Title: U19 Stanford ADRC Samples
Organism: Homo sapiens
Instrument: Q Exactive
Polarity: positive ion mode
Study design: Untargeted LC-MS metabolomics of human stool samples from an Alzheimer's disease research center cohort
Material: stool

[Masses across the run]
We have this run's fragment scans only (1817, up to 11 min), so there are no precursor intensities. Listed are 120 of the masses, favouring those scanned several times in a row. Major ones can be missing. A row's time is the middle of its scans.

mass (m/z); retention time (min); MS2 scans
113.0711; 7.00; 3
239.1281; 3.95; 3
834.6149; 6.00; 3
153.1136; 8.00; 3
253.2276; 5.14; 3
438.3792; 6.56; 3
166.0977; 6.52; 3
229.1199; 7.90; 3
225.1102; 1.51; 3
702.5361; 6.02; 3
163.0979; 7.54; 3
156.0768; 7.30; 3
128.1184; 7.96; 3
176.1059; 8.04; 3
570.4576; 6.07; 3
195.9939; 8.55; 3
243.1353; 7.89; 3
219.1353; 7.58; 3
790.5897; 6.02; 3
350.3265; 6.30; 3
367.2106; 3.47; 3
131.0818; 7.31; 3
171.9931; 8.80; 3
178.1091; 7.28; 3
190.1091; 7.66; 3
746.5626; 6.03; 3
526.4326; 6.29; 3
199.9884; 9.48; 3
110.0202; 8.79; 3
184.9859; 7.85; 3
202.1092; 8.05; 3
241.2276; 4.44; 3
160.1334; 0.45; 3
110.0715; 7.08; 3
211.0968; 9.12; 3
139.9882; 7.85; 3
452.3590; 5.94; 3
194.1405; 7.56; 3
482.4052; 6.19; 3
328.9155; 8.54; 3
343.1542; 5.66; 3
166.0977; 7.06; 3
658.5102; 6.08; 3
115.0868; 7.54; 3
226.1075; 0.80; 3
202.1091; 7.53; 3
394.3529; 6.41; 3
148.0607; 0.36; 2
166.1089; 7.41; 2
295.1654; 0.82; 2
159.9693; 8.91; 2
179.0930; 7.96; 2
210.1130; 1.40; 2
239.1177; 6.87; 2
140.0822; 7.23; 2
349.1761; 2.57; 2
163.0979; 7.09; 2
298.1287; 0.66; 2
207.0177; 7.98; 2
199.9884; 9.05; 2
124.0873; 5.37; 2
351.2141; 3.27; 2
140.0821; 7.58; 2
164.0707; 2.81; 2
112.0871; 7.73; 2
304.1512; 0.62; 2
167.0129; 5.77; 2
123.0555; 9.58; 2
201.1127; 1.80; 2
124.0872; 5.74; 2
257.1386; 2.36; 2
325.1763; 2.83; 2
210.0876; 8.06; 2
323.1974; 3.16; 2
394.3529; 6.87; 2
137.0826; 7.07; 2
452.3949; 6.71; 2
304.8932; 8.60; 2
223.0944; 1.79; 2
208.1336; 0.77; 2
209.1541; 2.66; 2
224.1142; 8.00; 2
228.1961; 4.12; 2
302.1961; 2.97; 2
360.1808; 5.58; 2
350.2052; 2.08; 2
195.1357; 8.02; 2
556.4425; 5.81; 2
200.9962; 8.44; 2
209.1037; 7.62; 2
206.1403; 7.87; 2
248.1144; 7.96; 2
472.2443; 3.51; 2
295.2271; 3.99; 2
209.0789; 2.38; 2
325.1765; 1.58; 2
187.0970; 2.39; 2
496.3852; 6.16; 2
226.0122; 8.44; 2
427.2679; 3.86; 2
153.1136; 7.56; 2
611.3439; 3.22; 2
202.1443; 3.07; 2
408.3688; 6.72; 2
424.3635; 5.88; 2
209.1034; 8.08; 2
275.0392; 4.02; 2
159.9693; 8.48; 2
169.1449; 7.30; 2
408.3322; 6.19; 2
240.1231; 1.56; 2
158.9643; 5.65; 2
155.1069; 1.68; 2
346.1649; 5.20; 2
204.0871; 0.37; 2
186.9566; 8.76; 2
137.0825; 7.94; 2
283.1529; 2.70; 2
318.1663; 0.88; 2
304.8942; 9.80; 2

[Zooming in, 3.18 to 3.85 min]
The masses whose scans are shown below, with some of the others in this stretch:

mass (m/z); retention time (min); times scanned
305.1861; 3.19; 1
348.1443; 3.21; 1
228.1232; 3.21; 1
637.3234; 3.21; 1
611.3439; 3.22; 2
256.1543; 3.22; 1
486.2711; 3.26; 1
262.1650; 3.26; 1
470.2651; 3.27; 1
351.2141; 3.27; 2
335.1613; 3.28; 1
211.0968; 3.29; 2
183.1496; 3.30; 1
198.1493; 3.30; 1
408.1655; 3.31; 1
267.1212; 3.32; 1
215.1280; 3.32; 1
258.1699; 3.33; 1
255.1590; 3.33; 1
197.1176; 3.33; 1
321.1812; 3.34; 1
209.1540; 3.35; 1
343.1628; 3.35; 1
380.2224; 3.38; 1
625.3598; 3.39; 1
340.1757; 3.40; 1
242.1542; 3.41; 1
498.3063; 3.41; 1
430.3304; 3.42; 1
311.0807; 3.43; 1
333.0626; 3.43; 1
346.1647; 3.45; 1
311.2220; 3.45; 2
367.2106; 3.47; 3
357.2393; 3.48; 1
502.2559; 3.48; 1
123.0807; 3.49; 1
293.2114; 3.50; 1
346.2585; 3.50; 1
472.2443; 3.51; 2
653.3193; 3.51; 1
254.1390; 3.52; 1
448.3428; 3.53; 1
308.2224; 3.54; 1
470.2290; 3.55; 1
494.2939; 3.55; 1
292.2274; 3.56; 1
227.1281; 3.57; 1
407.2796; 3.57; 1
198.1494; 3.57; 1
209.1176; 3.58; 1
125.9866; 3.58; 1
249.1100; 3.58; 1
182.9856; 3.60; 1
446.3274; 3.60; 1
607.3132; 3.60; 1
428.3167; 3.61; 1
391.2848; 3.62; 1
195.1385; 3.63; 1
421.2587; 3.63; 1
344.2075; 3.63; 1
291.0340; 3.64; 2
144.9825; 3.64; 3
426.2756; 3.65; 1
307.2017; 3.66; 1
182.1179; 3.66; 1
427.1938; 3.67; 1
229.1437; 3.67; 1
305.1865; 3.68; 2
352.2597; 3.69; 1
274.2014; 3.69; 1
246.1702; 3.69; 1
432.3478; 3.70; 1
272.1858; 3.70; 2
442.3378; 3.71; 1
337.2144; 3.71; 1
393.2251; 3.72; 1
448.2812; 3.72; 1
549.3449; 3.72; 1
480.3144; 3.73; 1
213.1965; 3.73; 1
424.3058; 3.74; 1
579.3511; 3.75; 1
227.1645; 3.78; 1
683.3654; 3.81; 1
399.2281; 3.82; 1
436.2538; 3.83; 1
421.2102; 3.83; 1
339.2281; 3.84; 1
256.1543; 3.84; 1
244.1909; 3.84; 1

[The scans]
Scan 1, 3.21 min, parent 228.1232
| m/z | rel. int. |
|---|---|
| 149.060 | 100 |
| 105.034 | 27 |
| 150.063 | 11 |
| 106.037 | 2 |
[M+NH4]+ of C11H14O4, probably 2-(2-Hydroxyethoxy)ethyl benzoate, O=C(OCCOCCO)c1ccccc1. Estimated probability 0.82.
Possible structures for C11H14O4 [M+NH4]+ (probability):
- 0.82 2-(2-Hydroxyethoxy)ethyl benzoate, O=C(OCCOCCO)c1ccccc1
- 0.18 something else
Peak formulas, by exact mass:
- 105.034 C7H5O+ benzoyl
- 149.060 C9H9O2+

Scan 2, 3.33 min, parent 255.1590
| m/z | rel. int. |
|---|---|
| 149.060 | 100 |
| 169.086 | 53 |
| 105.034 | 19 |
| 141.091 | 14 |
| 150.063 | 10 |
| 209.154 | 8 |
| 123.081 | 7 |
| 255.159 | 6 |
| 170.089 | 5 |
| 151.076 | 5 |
C14H23O4+; most likely C14H22O4 as [M+H]+. No structure assigned. Some main peaks are unassigned, so the spectrum may be mixed.

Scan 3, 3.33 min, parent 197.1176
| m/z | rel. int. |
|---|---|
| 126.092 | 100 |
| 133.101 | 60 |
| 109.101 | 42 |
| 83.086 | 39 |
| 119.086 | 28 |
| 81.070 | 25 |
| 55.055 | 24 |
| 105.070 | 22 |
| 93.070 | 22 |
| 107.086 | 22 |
The ion is C11H17O3+. Estimated probability 0.99.
Peak formulas, by exact mass:
- 55.055 C4H7+
- 81.070 C6H9+
- 83.086 C6H11+
- 93.070 C7H9+
- 105.070 C8H9+ loss of C3H8O3
- 107.086 C8H11+ loss of C3H6O3
- 109.101 C8H13+ loss of C3H4O3
- 119.086 C9H11+ loss of C2H6O3
- 133.101 C10H13+ loss of CH2O2 + H2O

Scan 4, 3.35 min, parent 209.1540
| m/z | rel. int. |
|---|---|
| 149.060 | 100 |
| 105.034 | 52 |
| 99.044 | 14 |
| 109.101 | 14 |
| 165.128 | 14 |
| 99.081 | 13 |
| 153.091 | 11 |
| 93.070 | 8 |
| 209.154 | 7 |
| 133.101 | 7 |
C13H21O2+; most likely C13H20O2 as [M+H]+. No structure assigned. Estimated probability 0.89.
Peak formulas, by exact mass:
- 93.070 C7H9+
- 99.044 C5H7O2+
- 99.081 C6H11O+
- 105.034 C7H5O+
- 109.101 C8H13+
- 133.101 C10H13+ loss of C3H8O2
- 153.091 C9H13O2+ loss of C4H8
- 165.128 C11H17O+ loss of C2H4O
- 209.154 C13H21O2+ (precursor)

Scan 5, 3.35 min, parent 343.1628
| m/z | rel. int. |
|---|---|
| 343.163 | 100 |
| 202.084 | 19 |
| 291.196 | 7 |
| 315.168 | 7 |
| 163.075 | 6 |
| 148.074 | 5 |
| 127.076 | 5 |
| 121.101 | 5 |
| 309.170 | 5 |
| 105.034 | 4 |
C17H24N2NaO4+; most likely C17H24N2O4 as [M+Na]+. No structure assigned. This ion alone may not settle the call. Estimated probability 0.86.
Peak formulas, by exact mass:
- 105.034 C7H5O+
- 121.101 C9H13+
- 127.076 C7H11O2+
- 148.074 C7H11NNaO+
- 163.075 C10H11O2+
- 202.084 C10H13NNaO2+
- 315.168 C16H24N2NaO3+ loss of CO
- 343.163 C17H24N2NaO4+ (precursor)

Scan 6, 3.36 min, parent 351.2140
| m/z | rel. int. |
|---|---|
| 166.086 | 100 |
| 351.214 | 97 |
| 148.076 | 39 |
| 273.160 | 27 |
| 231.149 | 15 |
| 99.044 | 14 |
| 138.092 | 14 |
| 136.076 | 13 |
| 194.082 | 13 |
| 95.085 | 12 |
Ion formula probably C18H32NaO5+. This scan alone may not settle the call. Some main peaks are unassigned, so the spectrum may be mixed.

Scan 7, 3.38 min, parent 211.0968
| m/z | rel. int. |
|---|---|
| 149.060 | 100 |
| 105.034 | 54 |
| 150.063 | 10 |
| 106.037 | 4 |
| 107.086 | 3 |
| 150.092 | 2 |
Appears at about the same time as scan 1, and together they fit one molecule, C11H14O4, as [M+NH4]+ there and [M+H]+ here. Tentatively 2-(2-Hydroxyethoxy)ethyl benzoate, O=C(OCCOCCO)c1ccccc1 or a related isomer (C11H14O4, [M+H]+). Estimated probability 0.52.
Possible structures for C11H14O4 [M+H]+ (probability):
- 0.44 2-(2-Hydroxyethoxy)ethyl benzoate, O=C(OCCOCCO)c1ccccc1
- 0.56 something else
Peak formulas, by exact mass:
- 105.034 C7H5O+
- 149.060 C9H9O2+ loss of C2H6O2

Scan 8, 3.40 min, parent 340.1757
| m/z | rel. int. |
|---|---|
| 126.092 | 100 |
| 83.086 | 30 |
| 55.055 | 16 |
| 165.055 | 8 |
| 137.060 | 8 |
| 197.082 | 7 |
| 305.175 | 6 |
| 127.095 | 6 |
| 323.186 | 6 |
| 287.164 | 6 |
Ion formula probably C17H26NO6+. Estimated probability 0.86.
Peak formulas, by exact mass:
- 55.055 C4H7+
- 83.086 C6H11+
- 126.092 C7H12NO+
- 137.060 C8H9O2+
- 165.055 C9H9O3+
- 197.082 C10H13O4+

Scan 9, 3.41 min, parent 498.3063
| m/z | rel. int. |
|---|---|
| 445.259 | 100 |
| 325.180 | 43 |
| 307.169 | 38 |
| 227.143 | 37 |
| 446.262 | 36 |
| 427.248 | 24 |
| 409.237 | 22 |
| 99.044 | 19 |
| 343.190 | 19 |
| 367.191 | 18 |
C26H44NO8+; most likely C26H40O8 as [M+NH4]+. No structure assigned. Estimated probability 0.80.
Peak formulas, by exact mass:
- 99.044 C5H7O2+
- 227.143 C16H19O+
- 367.191 C23H27O4+
- 409.237 C26H33O4+
- 427.248 C26H35O5+
- 445.259 C26H37O6+ loss of 2 H2O + NH3

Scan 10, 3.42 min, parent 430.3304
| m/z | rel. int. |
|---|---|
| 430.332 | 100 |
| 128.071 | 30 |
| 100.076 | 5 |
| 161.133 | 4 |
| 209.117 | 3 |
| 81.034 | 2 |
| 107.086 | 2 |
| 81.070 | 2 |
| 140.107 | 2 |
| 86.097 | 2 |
C27H44NO3+; most likely C27H43NO3 as [M+H]+. No structure assigned. Estimated probability 0.88.
Peak formulas, by exact mass:
- 81.034 C5H5O+
- 81.070 C6H9+
- 86.097 C5H12N+
- 100.076 C5H10NO+
- 107.086 C8H11+
- 128.071 C6H10NO2+
- 140.107 C8H14NO+
- 161.133 C12H17+
- 209.117 C12H17O3+
- 430.332 C27H44NO3+ (precursor)

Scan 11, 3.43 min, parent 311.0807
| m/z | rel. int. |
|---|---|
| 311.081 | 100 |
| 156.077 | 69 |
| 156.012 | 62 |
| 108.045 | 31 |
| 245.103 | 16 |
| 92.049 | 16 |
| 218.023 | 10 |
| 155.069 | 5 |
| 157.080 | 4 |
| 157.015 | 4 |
C12H14N4O4S, seen as [M+H]+. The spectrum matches Sulfadimethoxine, COc1cc(NS(=O)(=O)c2ccc(N)cc2)nc(OC)n1 (MSI level 2). Ambiguous: Sulfadoxine (COc1ncnc(NS(=O)(=O)c2ccc(N)cc2)c1OC) fits too.
Peak formulas, by exact mass:
- 92.049 C6H6N+
- 108.045 C6H6NO+
- 156.012 C6H6NO2S+
- 156.077 C6H10N3O2+
- 218.023 C6H8N3O4S+ loss of C6H7N
- 245.103 C12H13N4O2+ loss of H2O2S
- 311.081 C12H15N4O4S+ (precursor)

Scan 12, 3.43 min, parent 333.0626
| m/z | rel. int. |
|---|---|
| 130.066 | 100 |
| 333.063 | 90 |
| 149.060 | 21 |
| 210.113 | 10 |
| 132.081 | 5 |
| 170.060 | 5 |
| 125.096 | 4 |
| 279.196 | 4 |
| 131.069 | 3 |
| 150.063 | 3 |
Appears at about the same time as scan 11, and together they fit one molecule, C12H14N4O4S, as [M+H]+ there and [M+Na]+ here. Tentatively Sulfadimethoxine, COc1cc(NS(=O)(=O)c2ccc(N)cc2)nc(OC)n1 or a related isomer (C12H14N4O4S, [M+Na]+). This ion alone may not settle the call. Estimated probability 0.62.
Peak formulas, by exact mass:
- 125.096 C8H13O+
- 130.066 C9H8N+
- 132.081 C9H10N+
- 149.060 C9H9O2+
- 333.063 C12H14N4NaO4S+ (precursor)

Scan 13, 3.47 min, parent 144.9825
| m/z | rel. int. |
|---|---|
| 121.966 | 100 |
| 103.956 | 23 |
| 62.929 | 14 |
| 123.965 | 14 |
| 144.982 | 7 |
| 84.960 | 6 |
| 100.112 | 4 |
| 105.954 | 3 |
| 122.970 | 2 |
Likely inorganic or metal-containing ion. Estimated probability 0.80.

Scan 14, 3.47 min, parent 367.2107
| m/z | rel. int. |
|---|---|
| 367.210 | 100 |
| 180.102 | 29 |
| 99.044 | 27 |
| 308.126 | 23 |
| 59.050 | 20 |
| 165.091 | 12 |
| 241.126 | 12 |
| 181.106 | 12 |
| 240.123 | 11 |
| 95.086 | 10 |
Ion formula probably C18H32NaO6+. This scan alone may not settle the call. Estimated probability 0.78.
Peak formulas, by exact mass:
- 59.050 C3H7O+
- 95.086 C7H11+
- 99.044 C5H7O2+
- 165.091 C10H13O2+
- 367.210 C18H32NaO6+ (precursor)

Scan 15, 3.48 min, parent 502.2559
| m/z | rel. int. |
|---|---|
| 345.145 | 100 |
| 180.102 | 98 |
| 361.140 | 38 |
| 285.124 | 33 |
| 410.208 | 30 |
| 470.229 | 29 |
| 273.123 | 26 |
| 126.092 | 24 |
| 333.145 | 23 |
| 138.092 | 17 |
C26H36N3O7+; most likely C26H35N3O7 as [M+H]+. No structure assigned. Estimated probability 0.80.
Peak formulas, by exact mass:
- 126.092 C7H12NO+
- 138.092 C8H12NO+
- 180.102 C10H14NO2+
- 273.123 C15H17N2O3+
- 285.124 C16H17N2O3+
- 333.145 C17H21N2O5+
- 345.145 C18H21N2O5+
- 361.140 C18H21N2O6+
- 410.208 C23H28N3O4+ loss of C3H8O3
- 470.229 C25H32N3O6+ loss of CH4O

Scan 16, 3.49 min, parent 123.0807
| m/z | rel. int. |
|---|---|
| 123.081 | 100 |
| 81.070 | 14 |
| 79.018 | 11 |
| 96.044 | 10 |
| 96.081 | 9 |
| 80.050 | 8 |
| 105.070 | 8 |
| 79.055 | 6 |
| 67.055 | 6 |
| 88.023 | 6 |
The ion is C8H11O+. May be an in-source fragment.

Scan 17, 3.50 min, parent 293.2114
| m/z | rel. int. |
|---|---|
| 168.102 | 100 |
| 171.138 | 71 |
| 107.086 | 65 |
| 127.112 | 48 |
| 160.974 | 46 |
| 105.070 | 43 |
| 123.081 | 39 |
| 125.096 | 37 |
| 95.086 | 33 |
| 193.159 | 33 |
C18H29O3+; most likely C18H28O3 as [M+H]+. No structure assigned. Estimated probability 0.75.
Peak formulas, by exact mass:
- 95.086 C7H11+
- 105.070 C8H9+
- 107.086 C8H11+
- 123.081 C8H11O+
- 125.096 C8H13O+
- 127.112 C8H15O+
- 171.138 C10H19O2+
- 193.159 C13H21O+

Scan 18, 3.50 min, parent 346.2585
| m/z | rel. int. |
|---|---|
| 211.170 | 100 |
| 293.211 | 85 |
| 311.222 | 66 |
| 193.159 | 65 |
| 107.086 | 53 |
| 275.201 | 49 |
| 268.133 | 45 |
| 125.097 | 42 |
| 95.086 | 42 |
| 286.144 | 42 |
C18H36NO5+; most likely C18H32O5 as [M+NH4]+. No structure assigned. Estimated probability 0.86.
Peak formulas, by exact mass:
- 95.086 C7H11+
- 107.086 C8H11+
- 125.097 C8H13O+
- 211.170 C13H23O2+
- 275.201 C18H27O2+
- 293.211 C18H29O3+ loss of 2 H2O + NH3
- 311.222 C18H31O4+ loss of H2O + NH3

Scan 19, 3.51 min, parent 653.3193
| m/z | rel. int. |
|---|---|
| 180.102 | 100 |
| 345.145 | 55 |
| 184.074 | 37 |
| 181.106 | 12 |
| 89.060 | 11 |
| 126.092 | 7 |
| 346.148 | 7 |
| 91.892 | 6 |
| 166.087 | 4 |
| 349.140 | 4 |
Small ions: 126.092 C7H12NO+, 89.060 C4H9O2+. No confident formula. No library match.

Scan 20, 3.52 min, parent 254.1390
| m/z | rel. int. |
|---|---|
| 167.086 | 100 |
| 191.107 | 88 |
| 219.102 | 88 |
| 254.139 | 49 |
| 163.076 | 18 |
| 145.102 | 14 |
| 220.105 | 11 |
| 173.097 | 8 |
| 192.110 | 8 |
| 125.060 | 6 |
The ion is C13H20NO4+. Estimated probability 1.00.
Peak formulas, by exact mass:
- 125.060 C7H9O2+
- 145.102 C11H13+
- 163.076 C10H11O2+ loss of C3H9NO2
- 173.097 C12H13O+
- 191.107 C12H15O2+ loss of CH5NO2
- 219.102 C13H15O3+ loss of H2O + NH3
- 254.139 C13H20NO4+ (precursor)

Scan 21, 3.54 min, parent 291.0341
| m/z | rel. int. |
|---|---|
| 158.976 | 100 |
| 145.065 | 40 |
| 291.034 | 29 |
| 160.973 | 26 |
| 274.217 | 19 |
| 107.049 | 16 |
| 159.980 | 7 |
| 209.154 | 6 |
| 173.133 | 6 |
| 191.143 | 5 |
C16H13Cl2O+; most likely C16H12Cl2O as [M+H]+. No structure assigned. Estimated probability 0.73.
Peak formulas, by exact mass:
- 107.049 C7H7O+
- 145.065 C10H9O+
- 158.976 C7H5Cl2+
- 291.034 C16H13Cl2O+ (precursor)

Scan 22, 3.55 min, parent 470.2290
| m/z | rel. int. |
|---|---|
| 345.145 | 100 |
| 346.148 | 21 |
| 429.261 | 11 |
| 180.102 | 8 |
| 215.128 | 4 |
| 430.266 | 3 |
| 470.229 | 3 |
Ion formula probably C25H32N3O6+. This ion alone may not settle the call. Estimated probability 0.58.
Peak formulas, by exact mass:
- 180.102 C10H14NO2+
- 345.145 C18H21N2O5+
- 470.229 C25H32N3O6+ (precursor)

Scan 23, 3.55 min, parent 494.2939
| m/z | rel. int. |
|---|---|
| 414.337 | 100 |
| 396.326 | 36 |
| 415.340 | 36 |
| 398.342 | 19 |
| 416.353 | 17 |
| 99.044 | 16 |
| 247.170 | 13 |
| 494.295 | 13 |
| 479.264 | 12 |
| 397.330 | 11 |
C27H44NO5S+; most likely C27H43NO5S as [M+H]+. No structure assigned. Estimated probability 0.80.
Peak formulas, by exact mass:
- 99.044 C5H7O2+
- 247.170 C16H23O2+
- 396.326 C27H42NO+ loss of H2O4S
- 398.342 C27H44NO+ loss of O4S
- 414.337 C27H44NO2+ loss of SO3
- 494.295 C27H44NO5S+ (precursor)

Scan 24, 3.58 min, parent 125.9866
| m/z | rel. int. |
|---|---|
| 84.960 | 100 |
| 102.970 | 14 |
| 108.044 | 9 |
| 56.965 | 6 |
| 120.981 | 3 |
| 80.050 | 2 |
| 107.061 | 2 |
Likely calcium adduct ion: CaC3H4NO2+. Estimated probability 0.65.

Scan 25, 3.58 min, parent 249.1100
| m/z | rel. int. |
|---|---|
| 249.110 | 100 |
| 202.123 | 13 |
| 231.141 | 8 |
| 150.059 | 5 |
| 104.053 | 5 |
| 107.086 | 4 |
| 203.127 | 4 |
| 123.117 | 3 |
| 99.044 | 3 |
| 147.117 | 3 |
C12H18NaO4+; most likely C12H18O4 as [M+Na]+. No structure assigned. This scan alone may not settle the call. Estimated probability 0.75.
Peak formulas, by exact mass:
- 99.044 C5H7O2+
- 107.086 C8H11+
- 123.117 C9H15+
- 147.117 C11H15+
- 249.110 C12H18NaO4+ (precursor)

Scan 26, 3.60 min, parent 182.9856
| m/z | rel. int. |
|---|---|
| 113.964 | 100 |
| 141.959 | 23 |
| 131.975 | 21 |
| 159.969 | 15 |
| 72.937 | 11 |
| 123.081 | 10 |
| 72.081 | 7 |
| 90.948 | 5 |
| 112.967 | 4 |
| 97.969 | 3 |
Likely inorganic or metal-containing ion. Estimated probability 0.80.

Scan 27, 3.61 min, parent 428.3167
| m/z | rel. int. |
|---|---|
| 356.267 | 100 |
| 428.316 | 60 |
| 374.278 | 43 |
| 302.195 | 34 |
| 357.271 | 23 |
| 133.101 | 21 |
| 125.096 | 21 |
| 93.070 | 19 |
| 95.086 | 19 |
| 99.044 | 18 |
Ion formula probably C27H42NO3+. This ion alone may not settle the call. Estimated probability 0.76.
Peak formulas, by exact mass:
- 93.070 C7H9+
- 95.086 C7H11+
- 99.044 C5H7O2+
- 125.096 C8H13O+
- 133.101 C10H13+
- 428.316 C27H42NO3+ (precursor)

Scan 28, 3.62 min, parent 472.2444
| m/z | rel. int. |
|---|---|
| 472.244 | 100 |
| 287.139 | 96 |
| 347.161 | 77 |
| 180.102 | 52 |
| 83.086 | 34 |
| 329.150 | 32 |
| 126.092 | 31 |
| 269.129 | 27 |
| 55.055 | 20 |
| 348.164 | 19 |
Ion formula probably C25H34N3O6+. Estimated probability 0.59.
Peak formulas, by exact mass:
- 55.055 C4H7+
- 83.086 C6H11+
- 126.092 C7H12NO+
- 180.102 C10H14NO2+
- 269.129 C16H17N2O2+
- 287.139 C16H19N2O3+
- 329.150 C18H21N2O4+
- 347.161 C18H23N2O5+
- 472.244 C25H34N3O6+ (precursor)

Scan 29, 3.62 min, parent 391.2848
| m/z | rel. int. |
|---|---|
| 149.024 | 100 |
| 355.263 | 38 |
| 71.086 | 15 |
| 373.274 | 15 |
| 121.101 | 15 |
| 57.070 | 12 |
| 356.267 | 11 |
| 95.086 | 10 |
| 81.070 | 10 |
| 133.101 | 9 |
The ion is C24H39O4+. Estimated probability 1.00.
Peak formulas, by exact mass:
- 57.070 C4H9+
- 71.086 C5H11+
- 81.070 C6H9+
- 95.086 C7H11+
- 121.101 C9H13+
- 133.101 C10H13+
- 149.024 C8H5O3+
- 355.263 C24H35O2+ loss of 2 H2O
- 373.274 C24H37O3+ loss of H2O

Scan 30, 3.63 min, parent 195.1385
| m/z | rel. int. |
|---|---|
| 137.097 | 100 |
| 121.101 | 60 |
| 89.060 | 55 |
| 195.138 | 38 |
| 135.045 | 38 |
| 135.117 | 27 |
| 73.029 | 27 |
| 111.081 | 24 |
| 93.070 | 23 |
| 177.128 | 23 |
The ion is C12H19O2+. Estimated probability 1.00.
Peak formulas, by exact mass:
- 73.029 C3H5O2+
- 93.070 C7H9+
- 111.081 C7H11O+ loss of C5H8O
- 121.101 C9H13+ loss of C3H6O2
- 135.117 C10H15+ loss of C2H4O2
- 137.097 C9H13O+ loss of C3H6O
- 177.128 C12H17O+ loss of H2O
- 195.138 C12H19O2+ (precursor)

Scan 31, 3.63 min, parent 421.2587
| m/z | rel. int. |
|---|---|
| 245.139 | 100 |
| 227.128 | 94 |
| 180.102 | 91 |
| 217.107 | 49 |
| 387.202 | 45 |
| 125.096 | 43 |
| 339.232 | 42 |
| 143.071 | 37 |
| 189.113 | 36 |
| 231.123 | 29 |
C24H37O6+; most likely C24H36O6 as [M+H]+. No structure assigned. Estimated probability 0.79.
Peak formulas, by exact mass:
- 125.096 C8H13O+
- 143.071 C7H11O3+
- 189.113 C9H17O4+
- 217.107 C10H17O5+
- 227.128 C12H19O4+
- 231.123 C11H19O5+
- 245.139 C12H21O5+
- 339.232 C23H31O2+

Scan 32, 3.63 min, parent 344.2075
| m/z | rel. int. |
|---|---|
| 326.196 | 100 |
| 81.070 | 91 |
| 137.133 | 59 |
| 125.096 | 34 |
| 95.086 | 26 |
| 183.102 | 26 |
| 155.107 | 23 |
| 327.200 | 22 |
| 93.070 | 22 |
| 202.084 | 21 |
Ion formula probably C17H30NO6+. Estimated probability 0.81.
Peak formulas, by exact mass:
- 81.070 C6H9+
- 93.070 C7H9+
- 95.086 C7H11+
- 125.096 C8H13O+
- 137.133 C10H17+
- 155.107 C9H15O2+
- 183.102 C10H15O3+
- 326.196 C17H28NO5+ loss of H2O

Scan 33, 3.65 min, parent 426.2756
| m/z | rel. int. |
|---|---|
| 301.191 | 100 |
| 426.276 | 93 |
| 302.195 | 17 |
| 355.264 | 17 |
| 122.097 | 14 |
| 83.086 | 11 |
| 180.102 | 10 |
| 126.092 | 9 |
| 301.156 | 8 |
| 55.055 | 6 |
Small ions: 126.092 C7H12NO+, 122.097 C8H12N+, 83.086 C6H11+, 55.055 C4H7+. Formula candidates: C25H36N3O3+, score 0.50. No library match.

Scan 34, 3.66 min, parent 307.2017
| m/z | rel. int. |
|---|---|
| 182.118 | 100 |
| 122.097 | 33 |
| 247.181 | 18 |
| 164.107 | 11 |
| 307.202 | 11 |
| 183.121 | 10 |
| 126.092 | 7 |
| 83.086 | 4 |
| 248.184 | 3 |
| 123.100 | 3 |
Ion formula probably C17H27N2O3+. Estimated probability 0.51.
Peak formulas, by exact mass:
- 122.097 C8H12N+
- 126.092 C7H12NO+
- 164.107 C10H14NO+
- 182.118 C10H16NO2+
- 247.181 C15H23N2O+ loss of C2H4O2
- 307.202 C17H27N2O3+ (precursor)

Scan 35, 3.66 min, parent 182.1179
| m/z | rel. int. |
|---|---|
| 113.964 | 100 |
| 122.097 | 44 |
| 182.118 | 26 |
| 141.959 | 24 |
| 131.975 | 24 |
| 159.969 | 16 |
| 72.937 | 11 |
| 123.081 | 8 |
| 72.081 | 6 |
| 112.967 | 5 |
C10H16NO2+; most likely C10H15NO2 as [M+H]+. No structure assigned. Some main peaks are unassigned, so the spectrum may be mixed.

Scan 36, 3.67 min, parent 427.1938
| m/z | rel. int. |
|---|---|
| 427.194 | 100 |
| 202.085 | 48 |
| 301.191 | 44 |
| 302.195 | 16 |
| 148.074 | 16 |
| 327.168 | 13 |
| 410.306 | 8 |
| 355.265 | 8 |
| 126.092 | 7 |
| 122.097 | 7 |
Ion formula probably C19H32NaO9+. This scan alone may not settle the call.

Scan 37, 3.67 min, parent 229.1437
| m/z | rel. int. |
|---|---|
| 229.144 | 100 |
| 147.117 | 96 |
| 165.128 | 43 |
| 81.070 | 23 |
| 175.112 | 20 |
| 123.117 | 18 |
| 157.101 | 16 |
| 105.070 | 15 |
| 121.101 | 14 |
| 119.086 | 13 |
[M+H]+ of C12H20O4. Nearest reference: FA 12:2;O2; the fit is partial. The places of the oxygens and of any double bond are not determined.
Peak formulas, by exact mass:
- 81.070 C6H9+
- 105.070 C8H9+
- 119.086 C9H11+
- 121.101 C9H13+
- 123.117 C9H15+
- 147.117 C11H15+
- 157.101 C12H13+
- 165.128 C11H17O+ loss of CH2O2 + H2O
- 175.112 C12H15O+ loss of 3 H2O
- 229.144 C12H21O4+ (precursor)

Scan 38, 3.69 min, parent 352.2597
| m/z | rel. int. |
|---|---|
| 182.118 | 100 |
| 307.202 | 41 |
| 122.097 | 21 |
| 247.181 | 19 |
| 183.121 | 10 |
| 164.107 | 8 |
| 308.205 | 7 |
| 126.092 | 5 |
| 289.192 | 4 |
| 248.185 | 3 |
Ion formula probably C19H34N3O3+. Estimated probability 0.82.
Peak formulas, by exact mass:
- 122.097 C8H12N+
- 126.092 C7H12NO+
- 164.107 C10H14NO+
- 182.118 C10H16NO2+
- 247.181 C15H23N2O+
- 289.192 C17H25N2O2+
- 307.202 C17H27N2O3+ loss of C2H7N

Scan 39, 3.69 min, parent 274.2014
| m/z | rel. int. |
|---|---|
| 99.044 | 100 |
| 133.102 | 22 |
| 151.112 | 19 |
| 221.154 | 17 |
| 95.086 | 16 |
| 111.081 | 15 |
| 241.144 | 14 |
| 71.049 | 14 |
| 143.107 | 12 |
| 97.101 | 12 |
C14H28NO4+; most likely C14H24O4 as [M+NH4]+. No structure assigned. Estimated probability 0.92.
Peak formulas, by exact mass:
- 71.049 C4H7O+
- 95.086 C7H11+
- 97.101 C7H13+
- 99.044 C5H7O2+
- 111.081 C7H11O+
- 133.102 C10H13+
- 143.107 C8H15O2+
- 221.154 C14H21O2+ loss of 2 H2O + NH3

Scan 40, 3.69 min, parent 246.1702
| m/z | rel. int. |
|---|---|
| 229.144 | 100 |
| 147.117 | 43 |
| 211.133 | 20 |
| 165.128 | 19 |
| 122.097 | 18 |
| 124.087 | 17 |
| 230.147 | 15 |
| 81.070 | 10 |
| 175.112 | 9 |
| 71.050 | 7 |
Comes out with scan 37, and the two masses fit one molecule, C12H20O4, as [M+H]+ there and [M+NH4]+ here. The ion is then C12H24NO4+.
Peak formulas, by exact mass:
- 71.050 C4H7O+
- 81.070 C6H9+
- 147.117 C11H15+
- 165.128 C11H17O+
- 175.112 C12H15O+
- 211.133 C12H19O3+ loss of H2O + NH3
- 229.144 C12H21O4+ loss of NH3

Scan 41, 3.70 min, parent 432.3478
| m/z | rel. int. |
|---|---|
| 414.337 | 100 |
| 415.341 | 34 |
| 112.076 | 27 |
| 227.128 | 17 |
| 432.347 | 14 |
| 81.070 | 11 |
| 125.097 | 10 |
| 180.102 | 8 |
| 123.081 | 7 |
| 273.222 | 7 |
C27H46NO3+; most likely C27H45NO3 as [M+H]+. No structure assigned. Estimated probability 0.89.
Possible structures for C27H45NO3 [M+H]+ (probability):
- 0.07 CC1CNC2C(C)C3C(CC4C5CCC6CC(O)CCC6(C)C5CCC43C)OC2(O)C1
- 0.04 Peimine, CC1CCC2N(C1)CC1C3CC4C(CC(O)C5CC(O)CCC54C)C3CCC1C2(C)O
- 0.03 CC1CNC2(CC1O)OC1CC3C4CCC5CC(O)CCC5(C)C4CCC3(C)C1C2C
- 0.86 something else
Peak formulas, by exact mass:
- 81.070 C6H9+
- 112.076 C6H10NO+
- 123.081 C8H11O+
- 125.097 C8H13O+
- 180.102 C10H14NO2+
- 273.222 C19H29O+
- 414.337 C27H44NO2+ loss of H2O
- 432.347 C27H46NO3+ (precursor)

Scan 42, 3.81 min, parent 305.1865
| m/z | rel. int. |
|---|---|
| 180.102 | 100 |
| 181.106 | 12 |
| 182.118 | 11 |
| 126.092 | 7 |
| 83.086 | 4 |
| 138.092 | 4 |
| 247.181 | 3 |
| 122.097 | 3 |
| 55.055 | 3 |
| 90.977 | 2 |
Formula candidates: C17H25N2O3+, score 0.87. The first would be C17H24N2O3 as [M+H]+. Under C17H25N2O3+: assigned product ions: 182.118 C10H16NO2+, 180.102 C10H14NO2+, 126.092 C7H12NO+, 83.086 C6H11+. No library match.

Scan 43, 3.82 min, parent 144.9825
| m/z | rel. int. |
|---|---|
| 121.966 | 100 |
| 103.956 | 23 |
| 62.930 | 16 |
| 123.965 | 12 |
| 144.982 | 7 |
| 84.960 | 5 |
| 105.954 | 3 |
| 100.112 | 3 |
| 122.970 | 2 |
Likely inorganic or metal-containing ion. Estimated probability 0.80.

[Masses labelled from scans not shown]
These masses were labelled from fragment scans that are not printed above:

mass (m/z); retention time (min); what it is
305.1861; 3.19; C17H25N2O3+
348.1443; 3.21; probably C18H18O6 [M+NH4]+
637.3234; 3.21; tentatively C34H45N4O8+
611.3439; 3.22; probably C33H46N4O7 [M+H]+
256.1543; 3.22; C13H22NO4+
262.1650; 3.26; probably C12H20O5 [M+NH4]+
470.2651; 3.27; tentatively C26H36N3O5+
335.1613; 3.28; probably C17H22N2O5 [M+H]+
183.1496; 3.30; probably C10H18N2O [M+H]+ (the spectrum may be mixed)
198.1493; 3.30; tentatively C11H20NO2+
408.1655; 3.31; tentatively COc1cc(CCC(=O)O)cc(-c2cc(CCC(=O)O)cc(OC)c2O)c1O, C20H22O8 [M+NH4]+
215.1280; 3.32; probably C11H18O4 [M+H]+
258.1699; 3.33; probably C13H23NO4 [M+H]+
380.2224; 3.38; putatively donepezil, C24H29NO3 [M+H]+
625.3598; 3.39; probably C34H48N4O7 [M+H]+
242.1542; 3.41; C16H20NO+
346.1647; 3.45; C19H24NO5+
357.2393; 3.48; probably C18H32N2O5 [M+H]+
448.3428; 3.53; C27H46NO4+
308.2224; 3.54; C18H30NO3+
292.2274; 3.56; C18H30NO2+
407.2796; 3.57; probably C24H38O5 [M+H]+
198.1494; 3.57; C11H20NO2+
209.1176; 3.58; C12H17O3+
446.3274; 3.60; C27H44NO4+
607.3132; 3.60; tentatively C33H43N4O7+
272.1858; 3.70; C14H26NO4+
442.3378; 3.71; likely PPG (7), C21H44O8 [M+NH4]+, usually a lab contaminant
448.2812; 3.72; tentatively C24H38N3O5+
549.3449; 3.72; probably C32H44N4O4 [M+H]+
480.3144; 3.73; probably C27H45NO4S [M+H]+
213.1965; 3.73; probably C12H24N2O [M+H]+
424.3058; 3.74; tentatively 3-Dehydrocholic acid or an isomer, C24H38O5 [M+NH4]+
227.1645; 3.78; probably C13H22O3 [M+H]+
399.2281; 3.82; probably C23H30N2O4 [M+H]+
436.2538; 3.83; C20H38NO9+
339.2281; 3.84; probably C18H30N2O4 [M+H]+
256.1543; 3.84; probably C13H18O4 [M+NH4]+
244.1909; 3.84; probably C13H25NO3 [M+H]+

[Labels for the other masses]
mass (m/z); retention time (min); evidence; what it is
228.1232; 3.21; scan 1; likely 2-(2-Hydroxyethoxy)ethyl benzoate, C11H14O4 [M+NH4]+, usually a lab contaminant
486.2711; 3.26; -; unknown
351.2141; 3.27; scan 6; tentatively C18H32NaO5+ (the spectrum may be mixed)
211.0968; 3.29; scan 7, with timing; probably [M+H]+ of the molecule that gives 228.1232 (likely 2-(2-Hydroxyethoxy)ethyl benzoate), usually a lab contaminant
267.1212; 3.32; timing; probably [M+Na]+ of the molecule that gives 262.1650 (C12H20O5)
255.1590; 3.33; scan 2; probably C14H22O4 [M+H]+ (the spectrum may be mixed)
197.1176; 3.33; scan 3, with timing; probably [M+H-H2O]+ of the molecule that gives 215.1280 (C11H18O4)
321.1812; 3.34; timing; probably [M+H]+ of the molecule that gives 343.1628 (C17H24N2O4)
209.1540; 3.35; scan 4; probably C13H20O2 [M+H]+
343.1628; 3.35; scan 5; probably C17H24N2O4 [M+Na]+
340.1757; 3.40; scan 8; tentatively C17H26NO6+
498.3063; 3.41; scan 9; probably C26H40O8 [M+NH4]+
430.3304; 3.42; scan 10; probably C27H43NO3 [M+H]+
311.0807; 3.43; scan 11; putatively Sulfadimethoxine or an isomer, C12H14N4O4S [M+H]+, often an added standard
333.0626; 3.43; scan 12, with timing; probably [M+Na]+ of the molecule that gives 311.0807 (putatively Sulfadimethoxine or an isomer), often an added standard
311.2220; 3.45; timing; probably [M+H-H2O]+ of the molecule that gives 346.2585 (C18H32O5)
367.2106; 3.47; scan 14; tentatively C18H32NaO6+
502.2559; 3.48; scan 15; probably C26H35N3O7 [M+H]+
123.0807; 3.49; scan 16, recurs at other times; probably C8H11O+ (perhaps background, or a peak's tail)
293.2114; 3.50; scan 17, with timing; probably [M+H-2H2O]+ of the molecule that gives 346.2585 (C18H32O5)
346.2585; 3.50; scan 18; probably C18H32O5 [M+NH4]+
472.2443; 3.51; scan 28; tentatively C25H34N3O6+
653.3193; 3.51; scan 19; unknown
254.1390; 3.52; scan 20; C13H20NO4+
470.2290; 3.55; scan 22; tentatively C25H32N3O6+
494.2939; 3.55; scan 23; probably C27H43NO5S [M+H]+
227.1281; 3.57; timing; probably [M+H]+ of the molecule that gives 249.1100 (C12H18O4)
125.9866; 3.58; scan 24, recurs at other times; probably a calcium adduct ion (perhaps background, or a peak's tail)
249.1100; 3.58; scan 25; probably C12H18O4 [M+Na]+
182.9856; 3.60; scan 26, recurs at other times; probably an inorganic or metal-containing ion (perhaps background, or a peak's tail)
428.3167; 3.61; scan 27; tentatively C27H42NO3+
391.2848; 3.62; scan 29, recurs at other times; C24H39O4+ (perhaps background, or a peak's tail)
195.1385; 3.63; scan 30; C12H19O2+
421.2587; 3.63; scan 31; probably C24H36O6 [M+H]+
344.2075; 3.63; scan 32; tentatively C17H30NO6+
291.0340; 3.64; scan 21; probably C16H12Cl2O [M+H]+
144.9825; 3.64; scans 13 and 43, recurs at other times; probably an inorganic or metal-containing ion (perhaps background, or a peak's tail)
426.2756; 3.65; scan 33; unknown
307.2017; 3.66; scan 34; tentatively C17H27N2O3+
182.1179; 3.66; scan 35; probably C10H15NO2 [M+H]+ (the spectrum may be mixed)
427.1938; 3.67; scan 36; tentatively C19H32NaO9+
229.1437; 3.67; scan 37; tentatively FA 12:2;O2 or an isomer, C12H20O4 [M+H]+
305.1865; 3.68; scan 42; unknown
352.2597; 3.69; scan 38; tentatively C19H34N3O3+
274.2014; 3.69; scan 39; probably C14H24O4 [M+NH4]+
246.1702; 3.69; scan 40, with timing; probably [M+NH4]+ of the molecule that gives 229.1437 (tentatively FA 12:2;O2 or an isomer)
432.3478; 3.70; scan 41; probably C27H45NO3 [M+H]+
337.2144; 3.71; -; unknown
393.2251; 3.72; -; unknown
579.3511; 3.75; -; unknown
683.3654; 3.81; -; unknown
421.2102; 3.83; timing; probably [M+Na]+ of the molecule that gives 399.2281 (C23H30N2O4)

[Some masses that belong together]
- At 3.21 min, 2 masses probably come from one molecule, likely 2-(2-Hydroxyethoxy)ethyl benzoate (C11H14O4), usually a lab contaminant: 228.1232 [M+NH4]+ and 211.0968 [M+H]+.
- At 3.26 min, 2 masses probably come from one molecule, C12H20O5: 262.1650 [M+NH4]+ and 267.1212 [M+Na]+.
- At 3.32 min, 2 masses probably come from one molecule, C11H18O4: 215.1280 [M+H]+ and 197.1176 [M+H-H2O]+.
- At 3.35 min, 2 masses probably come from one molecule, C17H24N2O4: 343.1628 [M+Na]+ and 321.1812 [M+H]+.
- At 3.43 min, 2 masses probably come from one molecule, putatively Sulfadimethoxine or an isomer (C12H14N4O4S), often an added standard: 311.0807 [M+H]+ and 333.0626 [M+Na]+.
- At 3.50 min, 3 masses probably come from one molecule, C18H32O5: 346.2585 [M+NH4]+, 311.2220 [M+H-H2O]+ and 293.2114 [M+H-2H2O]+.
- At 3.58 min, 2 masses probably come from one molecule, C12H18O4: 249.1100 [M+Na]+ and 227.1281 [M+H]+.
- At 3.67 min, 2 masses probably come from one molecule, tentatively FA 12:2;O2 or an isomer (C12H20O4): 229.1437 [M+H]+ and 246.1702 [M+NH4]+.
- At 3.82 min, 2 masses probably come from one molecule, C23H30N2O4: 399.2281 [M+H]+ and 421.2102 [M+Na]+.